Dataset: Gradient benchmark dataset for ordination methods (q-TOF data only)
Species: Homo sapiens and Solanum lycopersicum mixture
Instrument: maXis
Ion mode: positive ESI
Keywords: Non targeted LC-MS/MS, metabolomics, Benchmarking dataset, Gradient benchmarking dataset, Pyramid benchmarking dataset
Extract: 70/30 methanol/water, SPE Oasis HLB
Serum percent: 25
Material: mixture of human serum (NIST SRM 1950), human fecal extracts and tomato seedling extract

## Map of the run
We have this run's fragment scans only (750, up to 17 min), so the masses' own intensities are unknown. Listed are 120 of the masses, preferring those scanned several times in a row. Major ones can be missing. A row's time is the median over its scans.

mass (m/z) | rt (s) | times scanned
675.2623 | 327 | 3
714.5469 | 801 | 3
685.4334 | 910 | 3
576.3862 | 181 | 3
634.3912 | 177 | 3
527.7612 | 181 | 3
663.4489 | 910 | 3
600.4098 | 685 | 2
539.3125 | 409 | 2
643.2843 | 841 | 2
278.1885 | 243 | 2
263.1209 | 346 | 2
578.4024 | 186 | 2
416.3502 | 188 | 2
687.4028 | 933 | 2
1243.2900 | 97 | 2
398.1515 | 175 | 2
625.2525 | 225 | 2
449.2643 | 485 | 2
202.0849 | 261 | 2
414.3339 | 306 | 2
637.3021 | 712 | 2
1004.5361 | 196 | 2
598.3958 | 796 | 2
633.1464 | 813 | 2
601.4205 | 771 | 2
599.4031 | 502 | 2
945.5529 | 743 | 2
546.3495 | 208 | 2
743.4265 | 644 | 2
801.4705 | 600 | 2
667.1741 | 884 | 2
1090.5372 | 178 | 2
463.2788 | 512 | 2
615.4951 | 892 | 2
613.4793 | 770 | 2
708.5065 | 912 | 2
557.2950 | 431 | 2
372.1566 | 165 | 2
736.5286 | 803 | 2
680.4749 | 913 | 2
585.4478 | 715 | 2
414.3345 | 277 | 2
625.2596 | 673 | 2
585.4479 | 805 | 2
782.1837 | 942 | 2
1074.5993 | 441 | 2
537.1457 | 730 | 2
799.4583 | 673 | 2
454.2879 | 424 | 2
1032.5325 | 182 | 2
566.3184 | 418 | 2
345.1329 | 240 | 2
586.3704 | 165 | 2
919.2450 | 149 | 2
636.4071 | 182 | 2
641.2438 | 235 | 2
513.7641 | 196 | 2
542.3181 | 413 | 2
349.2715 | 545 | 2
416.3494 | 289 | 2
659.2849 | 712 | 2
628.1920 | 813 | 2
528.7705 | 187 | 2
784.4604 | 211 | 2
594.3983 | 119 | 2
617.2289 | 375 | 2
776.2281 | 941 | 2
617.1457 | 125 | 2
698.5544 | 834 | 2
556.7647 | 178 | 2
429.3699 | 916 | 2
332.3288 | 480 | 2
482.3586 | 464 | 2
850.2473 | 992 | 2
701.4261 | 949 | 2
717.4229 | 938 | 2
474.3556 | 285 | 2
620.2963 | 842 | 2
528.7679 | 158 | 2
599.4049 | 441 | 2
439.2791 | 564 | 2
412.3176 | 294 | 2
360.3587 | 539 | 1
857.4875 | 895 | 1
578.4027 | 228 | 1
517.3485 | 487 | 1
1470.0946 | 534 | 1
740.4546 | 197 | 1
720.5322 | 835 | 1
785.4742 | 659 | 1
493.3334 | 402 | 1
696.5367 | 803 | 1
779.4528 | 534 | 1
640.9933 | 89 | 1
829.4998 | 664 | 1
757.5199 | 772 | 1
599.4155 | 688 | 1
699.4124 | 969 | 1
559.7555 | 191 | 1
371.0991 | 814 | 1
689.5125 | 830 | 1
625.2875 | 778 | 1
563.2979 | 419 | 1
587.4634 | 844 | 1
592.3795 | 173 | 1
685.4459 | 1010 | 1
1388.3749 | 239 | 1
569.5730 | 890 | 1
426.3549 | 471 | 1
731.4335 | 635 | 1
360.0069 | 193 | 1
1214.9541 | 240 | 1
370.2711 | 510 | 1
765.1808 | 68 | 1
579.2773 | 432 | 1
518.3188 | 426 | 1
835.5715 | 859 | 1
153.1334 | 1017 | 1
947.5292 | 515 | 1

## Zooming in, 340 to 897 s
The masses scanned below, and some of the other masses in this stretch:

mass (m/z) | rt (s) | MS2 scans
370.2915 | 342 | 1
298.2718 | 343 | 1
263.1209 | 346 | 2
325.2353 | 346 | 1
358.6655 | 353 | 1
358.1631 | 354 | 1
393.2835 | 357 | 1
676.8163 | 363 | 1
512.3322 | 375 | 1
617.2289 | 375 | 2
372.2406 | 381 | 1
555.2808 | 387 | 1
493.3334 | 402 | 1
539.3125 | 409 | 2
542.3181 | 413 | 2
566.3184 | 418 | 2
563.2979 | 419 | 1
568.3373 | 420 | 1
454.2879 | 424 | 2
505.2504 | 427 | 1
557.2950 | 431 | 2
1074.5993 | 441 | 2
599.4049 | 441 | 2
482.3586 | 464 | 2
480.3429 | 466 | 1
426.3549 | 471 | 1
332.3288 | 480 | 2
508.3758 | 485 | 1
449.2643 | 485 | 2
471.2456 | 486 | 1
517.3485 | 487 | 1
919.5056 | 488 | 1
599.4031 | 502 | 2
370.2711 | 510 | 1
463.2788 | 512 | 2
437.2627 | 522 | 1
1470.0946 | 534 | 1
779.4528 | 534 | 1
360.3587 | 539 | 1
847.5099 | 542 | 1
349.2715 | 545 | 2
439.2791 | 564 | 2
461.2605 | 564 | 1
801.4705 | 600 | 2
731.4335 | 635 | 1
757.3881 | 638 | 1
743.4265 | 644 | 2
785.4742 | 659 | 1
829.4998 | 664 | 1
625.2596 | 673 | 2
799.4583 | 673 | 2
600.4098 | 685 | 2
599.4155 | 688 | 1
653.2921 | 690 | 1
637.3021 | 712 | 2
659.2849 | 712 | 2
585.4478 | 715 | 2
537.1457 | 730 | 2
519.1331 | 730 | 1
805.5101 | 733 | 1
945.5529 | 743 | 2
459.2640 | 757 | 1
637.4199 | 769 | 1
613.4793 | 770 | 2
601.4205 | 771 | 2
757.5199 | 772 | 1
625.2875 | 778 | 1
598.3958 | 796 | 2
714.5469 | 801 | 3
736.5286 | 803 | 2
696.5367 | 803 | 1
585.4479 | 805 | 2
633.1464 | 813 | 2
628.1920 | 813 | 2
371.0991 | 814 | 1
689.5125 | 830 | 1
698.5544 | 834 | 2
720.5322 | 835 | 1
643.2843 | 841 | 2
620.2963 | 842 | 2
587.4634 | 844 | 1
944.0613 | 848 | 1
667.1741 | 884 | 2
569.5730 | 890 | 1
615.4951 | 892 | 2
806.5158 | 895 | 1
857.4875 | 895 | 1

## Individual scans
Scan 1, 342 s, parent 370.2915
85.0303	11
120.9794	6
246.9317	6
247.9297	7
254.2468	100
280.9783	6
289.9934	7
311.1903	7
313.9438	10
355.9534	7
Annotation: Tentative composition C21H40NO4+. The call may need more than this one scan.
Peaks: 254.2468 = C16H32NO+

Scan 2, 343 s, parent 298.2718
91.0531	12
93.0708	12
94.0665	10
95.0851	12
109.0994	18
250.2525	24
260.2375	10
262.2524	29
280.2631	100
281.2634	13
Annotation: Tentatively the lipid SPB 18:2;O2 (C18H35NO2, [M+H]+).
Peaks: 91.0531 = C7H7+; 95.0851 = C7H11+; 250.2525 = C17H32N+ (loss of CH4O2); 262.2524 = C18H32N+ (loss of 2 H2O); 280.2631 = C18H34NO+ (loss of H2O)

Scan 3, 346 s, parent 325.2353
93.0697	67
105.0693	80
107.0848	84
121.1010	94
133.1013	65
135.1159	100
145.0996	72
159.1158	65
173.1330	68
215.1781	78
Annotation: Probably MG 16:3, C19H32O4, as [M+H]+.
Peaks: 93.0697 = C7H9+; 105.0693 = C8H9+; 107.0848 = C8H11+; 121.1010 = C9H13+; 133.1013 = C10H13+; 135.1159 = C10H15+; 159.1158 = C12H15+; 173.1330 = C13H17+; 215.1781 = C16H23+

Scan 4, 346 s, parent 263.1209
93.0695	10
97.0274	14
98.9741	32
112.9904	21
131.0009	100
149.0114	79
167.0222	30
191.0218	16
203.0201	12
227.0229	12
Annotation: Low-mass fragments fit 93.0695 C7H9+.

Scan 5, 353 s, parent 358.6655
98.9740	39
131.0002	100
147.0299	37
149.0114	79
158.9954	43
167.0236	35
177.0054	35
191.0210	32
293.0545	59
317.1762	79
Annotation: Unassigned.

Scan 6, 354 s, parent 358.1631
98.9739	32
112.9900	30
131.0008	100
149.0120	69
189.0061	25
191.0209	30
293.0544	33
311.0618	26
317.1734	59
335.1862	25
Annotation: Unknown.

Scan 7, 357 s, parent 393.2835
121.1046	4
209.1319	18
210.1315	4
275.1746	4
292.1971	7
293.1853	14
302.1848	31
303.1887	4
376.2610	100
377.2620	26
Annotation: Tentative composition C21H37N4O3+. This ion alone may not settle the call.

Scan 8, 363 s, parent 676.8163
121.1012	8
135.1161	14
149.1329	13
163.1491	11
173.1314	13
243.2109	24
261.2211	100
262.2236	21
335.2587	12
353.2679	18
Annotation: Low-mass fragments fit 173.1314 C13H17+, 149.1329 C11H17+, 135.1161 C10H15+, 121.1012 C9H13+.

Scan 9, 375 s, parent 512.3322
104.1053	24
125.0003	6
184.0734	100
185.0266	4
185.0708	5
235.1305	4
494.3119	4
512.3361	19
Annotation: Tentatively the lipid LPC 16:0;O (C24H50NO8P, [M+H]+).
Peaks: 125.0003 = C2H6O4P+; 184.0734 = C5H15NO4P+; 512.3361 = C24H51NO8P+ precursor

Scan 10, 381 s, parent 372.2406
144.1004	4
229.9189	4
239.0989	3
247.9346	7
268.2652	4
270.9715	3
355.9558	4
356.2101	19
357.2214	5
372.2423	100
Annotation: The ion is C25H30N3+.

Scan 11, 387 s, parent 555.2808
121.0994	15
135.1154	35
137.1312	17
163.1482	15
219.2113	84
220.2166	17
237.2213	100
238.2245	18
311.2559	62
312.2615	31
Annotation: Tentatively the lipid SQMG 16:1 (C25H46O11S, [M+H]+).
Peaks: 137.1312 = C10H17+; 163.1482 = C12H19+; 219.2113 = C16H27+; 237.2213 = C16H29O+; 311.2559 = C19H35O3+

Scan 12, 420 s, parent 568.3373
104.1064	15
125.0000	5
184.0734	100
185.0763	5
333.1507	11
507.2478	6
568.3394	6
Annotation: Fragments are those of a lysophosphatidylcholine. Mass fits LPC 22:6, C30H50NO7P, as [M+H]+.
Peaks: 104.1064 = C5H14NO+; 125.0000 = C2H6O4P+; 184.0734 = C5H15NO4P+; 568.3394 = C30H51NO7P+ precursor

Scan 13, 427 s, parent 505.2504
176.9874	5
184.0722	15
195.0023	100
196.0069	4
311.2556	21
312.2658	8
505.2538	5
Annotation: Likely formula C22H43O9P ([M+Na]+, ion C22H43NaO9P+). Class: Glycerophospholipids.
Peaks: 195.0023 = C3H9NaO6P+; 505.2538 = C22H43NaO9P+ precursor

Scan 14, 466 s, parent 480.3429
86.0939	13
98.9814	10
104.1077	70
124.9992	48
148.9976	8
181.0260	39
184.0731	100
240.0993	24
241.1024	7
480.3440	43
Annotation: Likely formula C24H50NO6P ([M+H]+, ion C24H51NO6P+). Class: Glycerophospholipids.
Peaks: 104.1077 = C5H14NO+; 124.9992 = C2H6O4P+; 181.0260 = C5H10O5P+; 184.0731 = C5H15NO4P+; 240.0993 = C8H19NO5P+; 480.3440 = C24H51NO6P+ precursor

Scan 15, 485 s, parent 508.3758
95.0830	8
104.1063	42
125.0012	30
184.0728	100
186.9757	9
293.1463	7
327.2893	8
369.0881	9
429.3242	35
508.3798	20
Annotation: Tentative composition C26H55NO6P+.
Peaks: 104.1063 = C5H14NO+; 184.0728 = C5H15NO4P+; 327.2893 = C20H39O3+; 508.3798 = C26H55NO6P+ precursor

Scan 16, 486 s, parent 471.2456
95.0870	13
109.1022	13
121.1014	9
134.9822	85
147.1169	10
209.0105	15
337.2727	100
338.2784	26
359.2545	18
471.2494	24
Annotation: Tentatively CCCCCC=CCC=CCCCCCCCC(=O)OCC(O)COP(=O)(O)OC or a related isomer (C22H41O7P, [M+Na]+). Class: Glycerophospholipids.
Peaks: 121.1014 = C9H13+; 134.9822 = CH5NaO4P+; 147.1169 = C11H15+; 337.2727 = C21H37O3+; 359.2545 = C21H36NaO3+; 471.2494 = C22H41NaO7P+ precursor
Candidates for C22H41O7P [M+Na]+, with the chance of each: 0.33 CCCCCC=CCC=CCCCCCCCC(=O)OCC(O)COP(=O)(O)OC; 0.06 CCCCCC=CCC=CCCCCCCCC(=O)OC(CO)COP(=O)(O)OC (in silico); 0.61 something else

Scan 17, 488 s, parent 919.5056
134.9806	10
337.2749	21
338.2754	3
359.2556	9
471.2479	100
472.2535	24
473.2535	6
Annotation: Comes out with scan 16, and the two masses fit one molecule, C22H41O7P, as [M+Na]+ there and [2M+Na]+ here. That would make the ion C44H82NaO14P2+.
Peaks: 134.9806 = CH5NaO4P+; 337.2749 = C21H37O3+

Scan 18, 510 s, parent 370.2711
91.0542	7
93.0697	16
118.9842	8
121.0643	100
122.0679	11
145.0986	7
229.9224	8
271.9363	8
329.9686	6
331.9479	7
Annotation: The ion is C24H36NO2+.
Peaks: 91.0542 = C7H7+; 93.0697 = C7H9+; 121.0643 = C8H9O+

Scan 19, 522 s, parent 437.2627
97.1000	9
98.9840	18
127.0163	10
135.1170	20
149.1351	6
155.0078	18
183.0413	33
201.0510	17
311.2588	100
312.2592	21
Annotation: Likely formula C21H41O7P ([M+H]+, ion C21H42O7P+). Class: Glycerophospholipids.
Peaks: 97.1000 = C7H13+; 98.9840 = H4O4P+; 135.1170 = C10H15+; 183.0413 = C5H12O5P+; 201.0510 = C5H14O6P+; 311.2588 = C19H35O3+
Candidates for C21H41O7P [M+H]+, with the chance of each: 0.19 CCCCCCC=CCCCCCCCC(=O)OCC(O)COP(=O)(O)OCC (in silico); 0.81 something else

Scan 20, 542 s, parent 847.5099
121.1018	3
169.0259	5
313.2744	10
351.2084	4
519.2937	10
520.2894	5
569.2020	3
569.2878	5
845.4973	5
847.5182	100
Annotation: Low-mass fragments fit 121.1018 C9H13+.

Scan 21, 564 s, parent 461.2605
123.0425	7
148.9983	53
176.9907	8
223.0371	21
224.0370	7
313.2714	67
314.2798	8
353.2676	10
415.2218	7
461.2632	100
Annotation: Likely formula C21H43O7P ([M+Na]+, ion C21H43NaO7P+).
Peaks: 176.9907 = C3H7NaO5P+; 313.2714 = C19H37O3+; 353.2676 = C21H37O4+; 415.2218 = C19H37NaO6P+ (loss of C2H6O); 461.2632 = C21H43NaO7P+ precursor
Candidates for C21H43O7P [M+Na]+, with the chance of each: 0.58 CCCCCCCCCCCCCCCC(=O)OCC(O)COP(=O)(O)OCC; 0.42 something else

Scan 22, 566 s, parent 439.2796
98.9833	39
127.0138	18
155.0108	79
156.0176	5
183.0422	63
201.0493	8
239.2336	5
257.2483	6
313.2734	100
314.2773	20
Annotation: Comes out with scan 21, and together they fit one molecule, C21H43O7P, as [M+Na]+ there and [M+H]+ here. Tentatively CCCCCCCCCCCCCCCC(=O)OCC(O)COP(=O)(O)OCC or a related isomer (C21H43O7P, [M+H]+). Class: Glycerophospholipids.
Peaks: 98.9833 = H4O4P+; 155.0108 = C3H8O5P+; 183.0422 = C5H12O5P+; 257.2483 = C16H33O2+; 313.2734 = C19H37O3+
Candidates for C21H43O7P [M+H]+, with the chance of each: 0.40 CCCCCCCCCCCCCCCC(=O)OCC(O)COP(=O)(O)OCC; 0.07 CCCCCCCCCCCCCCCC(=O)OCC(O)COP(=O)(OC)OC; 0.53 something else

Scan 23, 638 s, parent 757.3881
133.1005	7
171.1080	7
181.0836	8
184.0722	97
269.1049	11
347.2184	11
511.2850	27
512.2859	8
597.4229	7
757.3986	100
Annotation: Low-mass fragments fit 133.1005 C10H13+.

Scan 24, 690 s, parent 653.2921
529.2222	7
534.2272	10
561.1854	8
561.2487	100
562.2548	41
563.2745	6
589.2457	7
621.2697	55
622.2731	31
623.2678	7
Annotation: Likely formula C37H40N4O7 ([M+H]+, ion C37H41N4O7+). Class: Tetrapyrroles and derivatives.
Peaks: 529.2222 = C32H33O7+; 534.2272 = C34H32NO5+; 561.2487 = C34H33N4O4+ (loss of C3H8O3); 589.2457 = C35H33N4O5+; 621.2697 = C36H37N4O6+ (loss of CH4O); 622.2731 = C36H38N4O6+•

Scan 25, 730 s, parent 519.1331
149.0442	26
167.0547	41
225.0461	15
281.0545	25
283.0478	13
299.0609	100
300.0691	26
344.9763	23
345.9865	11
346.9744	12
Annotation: No annotation.

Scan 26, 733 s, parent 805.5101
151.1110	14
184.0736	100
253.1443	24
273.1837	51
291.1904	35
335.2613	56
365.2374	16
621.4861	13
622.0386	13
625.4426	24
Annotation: No confident match or formula.

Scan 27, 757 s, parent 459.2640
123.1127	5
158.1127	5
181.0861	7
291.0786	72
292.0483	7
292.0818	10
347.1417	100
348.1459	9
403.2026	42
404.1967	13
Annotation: Ranked ion formulas (unconfirmed): C20H40N2NaO8+, score 0.12. Precursor loses C4H8 to 403.2026.

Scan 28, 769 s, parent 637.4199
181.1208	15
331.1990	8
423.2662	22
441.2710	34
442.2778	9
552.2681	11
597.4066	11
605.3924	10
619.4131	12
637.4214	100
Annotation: Precursor loses H2O to 619.4131.

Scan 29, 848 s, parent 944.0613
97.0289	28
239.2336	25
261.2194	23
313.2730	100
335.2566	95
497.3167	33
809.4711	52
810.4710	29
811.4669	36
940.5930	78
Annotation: Low-mass fragments fit 97.0289 C5H5O2+.

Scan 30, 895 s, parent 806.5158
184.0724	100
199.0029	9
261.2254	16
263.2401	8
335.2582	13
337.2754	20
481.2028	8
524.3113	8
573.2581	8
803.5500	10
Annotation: No confident match or formula.

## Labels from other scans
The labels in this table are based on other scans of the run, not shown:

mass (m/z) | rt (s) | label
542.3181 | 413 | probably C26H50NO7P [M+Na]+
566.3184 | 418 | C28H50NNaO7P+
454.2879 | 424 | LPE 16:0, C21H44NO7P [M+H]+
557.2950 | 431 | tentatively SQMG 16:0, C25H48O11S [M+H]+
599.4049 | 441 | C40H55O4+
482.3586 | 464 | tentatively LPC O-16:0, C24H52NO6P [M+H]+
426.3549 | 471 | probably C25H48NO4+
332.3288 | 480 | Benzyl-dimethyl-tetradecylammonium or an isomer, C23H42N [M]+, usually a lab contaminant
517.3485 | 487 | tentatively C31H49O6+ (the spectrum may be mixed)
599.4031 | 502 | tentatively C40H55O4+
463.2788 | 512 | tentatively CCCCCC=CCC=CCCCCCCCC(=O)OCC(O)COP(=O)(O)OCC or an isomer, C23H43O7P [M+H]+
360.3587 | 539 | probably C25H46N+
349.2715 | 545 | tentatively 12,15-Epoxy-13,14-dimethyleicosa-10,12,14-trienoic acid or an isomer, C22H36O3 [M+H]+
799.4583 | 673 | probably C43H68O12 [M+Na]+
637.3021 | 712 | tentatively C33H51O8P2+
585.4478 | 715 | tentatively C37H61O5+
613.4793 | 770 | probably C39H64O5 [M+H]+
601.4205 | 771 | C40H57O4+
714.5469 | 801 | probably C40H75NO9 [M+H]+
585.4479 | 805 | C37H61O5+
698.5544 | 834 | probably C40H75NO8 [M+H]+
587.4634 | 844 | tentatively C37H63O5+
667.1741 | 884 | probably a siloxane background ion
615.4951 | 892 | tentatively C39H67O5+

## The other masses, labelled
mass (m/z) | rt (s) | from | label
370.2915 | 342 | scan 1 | tentatively C21H40NO4+
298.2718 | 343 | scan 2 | tentatively SPB 18:2;O2, C18H35NO2 [M+H]+
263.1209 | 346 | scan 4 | unknown
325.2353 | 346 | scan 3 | likely MG 16:3, C19H32O4 [M+H]+
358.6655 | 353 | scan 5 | unknown
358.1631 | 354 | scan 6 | unknown
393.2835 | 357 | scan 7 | tentatively C21H37N4O3+
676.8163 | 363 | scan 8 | unknown
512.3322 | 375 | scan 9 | tentatively LPC 16:0;O, C24H50NO8P [M+H]+
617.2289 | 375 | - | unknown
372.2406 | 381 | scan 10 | probably C25H30N3+
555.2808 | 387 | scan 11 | tentatively SQMG 16:1, C25H46O11S [M+H]+
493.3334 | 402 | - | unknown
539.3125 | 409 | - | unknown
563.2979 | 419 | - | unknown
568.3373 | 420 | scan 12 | LPC 22:6, C30H50NO7P [M+H]+
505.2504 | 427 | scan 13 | probably C22H43O9P [M+Na]+
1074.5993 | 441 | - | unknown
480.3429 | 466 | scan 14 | probably C24H50NO6P [M+H]+
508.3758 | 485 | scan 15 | tentatively C26H55NO6P+
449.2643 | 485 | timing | probably [M+H]+ of the molecule that gives 471.2456 (tentatively CCCCCC=CCC=CCCCCCCCC(=O)OCC(O)COP(=O)(O)OC or an isomer)
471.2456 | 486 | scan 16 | tentatively CCCCCC=CCC=CCCCCCCCC(=O)OCC(O)COP(=O)(O)OC or an isomer, C22H41O7P [M+Na]+
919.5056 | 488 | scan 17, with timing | probably [2M+Na]+ of the molecule that gives 471.2456 (tentatively CCCCCC=CCC=CCCCCCCCC(=O)OCC(O)COP(=O)(O)OC or an isomer)
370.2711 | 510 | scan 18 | C24H36NO2+
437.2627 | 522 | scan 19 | probably C21H41O7P [M+H]+
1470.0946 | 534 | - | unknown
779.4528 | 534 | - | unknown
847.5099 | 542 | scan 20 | unknown
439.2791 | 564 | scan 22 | tentatively CCCCCCCCCCCCCCCC(=O)OCC(O)COP(=O)(O)OCC or an isomer, C21H43O7P [M+H]+
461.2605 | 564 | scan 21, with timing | probably [M+Na]+ of the molecule that gives 439.2791 (tentatively CCCCCCCCCCCCCCCC(=O)OCC(O)COP(=O)(O)OCC or an isomer)
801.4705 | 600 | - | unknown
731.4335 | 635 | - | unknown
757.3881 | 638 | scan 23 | unknown
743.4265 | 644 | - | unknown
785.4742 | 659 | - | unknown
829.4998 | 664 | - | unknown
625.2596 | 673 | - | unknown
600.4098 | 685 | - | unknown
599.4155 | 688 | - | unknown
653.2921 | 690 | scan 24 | probably C37H40N4O7 [M+H]+
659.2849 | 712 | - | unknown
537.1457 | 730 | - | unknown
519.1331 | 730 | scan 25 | unknown
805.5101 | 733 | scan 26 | unknown
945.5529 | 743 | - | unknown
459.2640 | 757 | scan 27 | unknown
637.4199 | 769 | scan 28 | unknown
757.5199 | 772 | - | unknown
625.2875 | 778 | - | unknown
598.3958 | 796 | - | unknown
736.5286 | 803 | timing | probably [M+Na]+ of the molecule that gives 714.5469 (C40H75NO9)
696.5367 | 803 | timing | probably [M+H-H2O]+ of the molecule that gives 714.5469 (C40H75NO9)
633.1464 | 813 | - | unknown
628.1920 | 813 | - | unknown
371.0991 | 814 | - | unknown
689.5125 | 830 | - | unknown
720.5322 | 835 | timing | probably [M+Na]+ of the molecule that gives 698.5544 (C40H75NO8)
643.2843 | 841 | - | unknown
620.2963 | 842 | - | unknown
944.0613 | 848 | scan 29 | unknown
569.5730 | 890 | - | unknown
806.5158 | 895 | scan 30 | unknown
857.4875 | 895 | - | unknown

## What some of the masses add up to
- At 486 s, 3 masses probably come from one molecule, tentatively CCCCCC=CCC=CCCCCCCCC(=O)OCC(O)COP(=O)(O)OC or an isomer (C22H41O7P): 471.2456 [M+Na]+, 449.2643 [M+H]+ and 919.5056 [2M+Na]+.
- At 564 s, 2 masses probably come from one molecule, tentatively CCCCCCCCCCCCCCCC(=O)OCC(O)COP(=O)(O)OCC or an isomer (C21H43O7P): 439.2791 [M+H]+ and 461.2605 [M+Na]+.
- At 801 s, 3 masses probably come from one molecule, C40H75NO9: 714.5469 [M+H]+, 736.5286 [M+Na]+ and 696.5367 [M+H-H2O]+.
- At 834 s, 2 masses probably come from one molecule, C40H75NO8: 698.5544 [M+H]+ and 720.5322 [M+Na]+.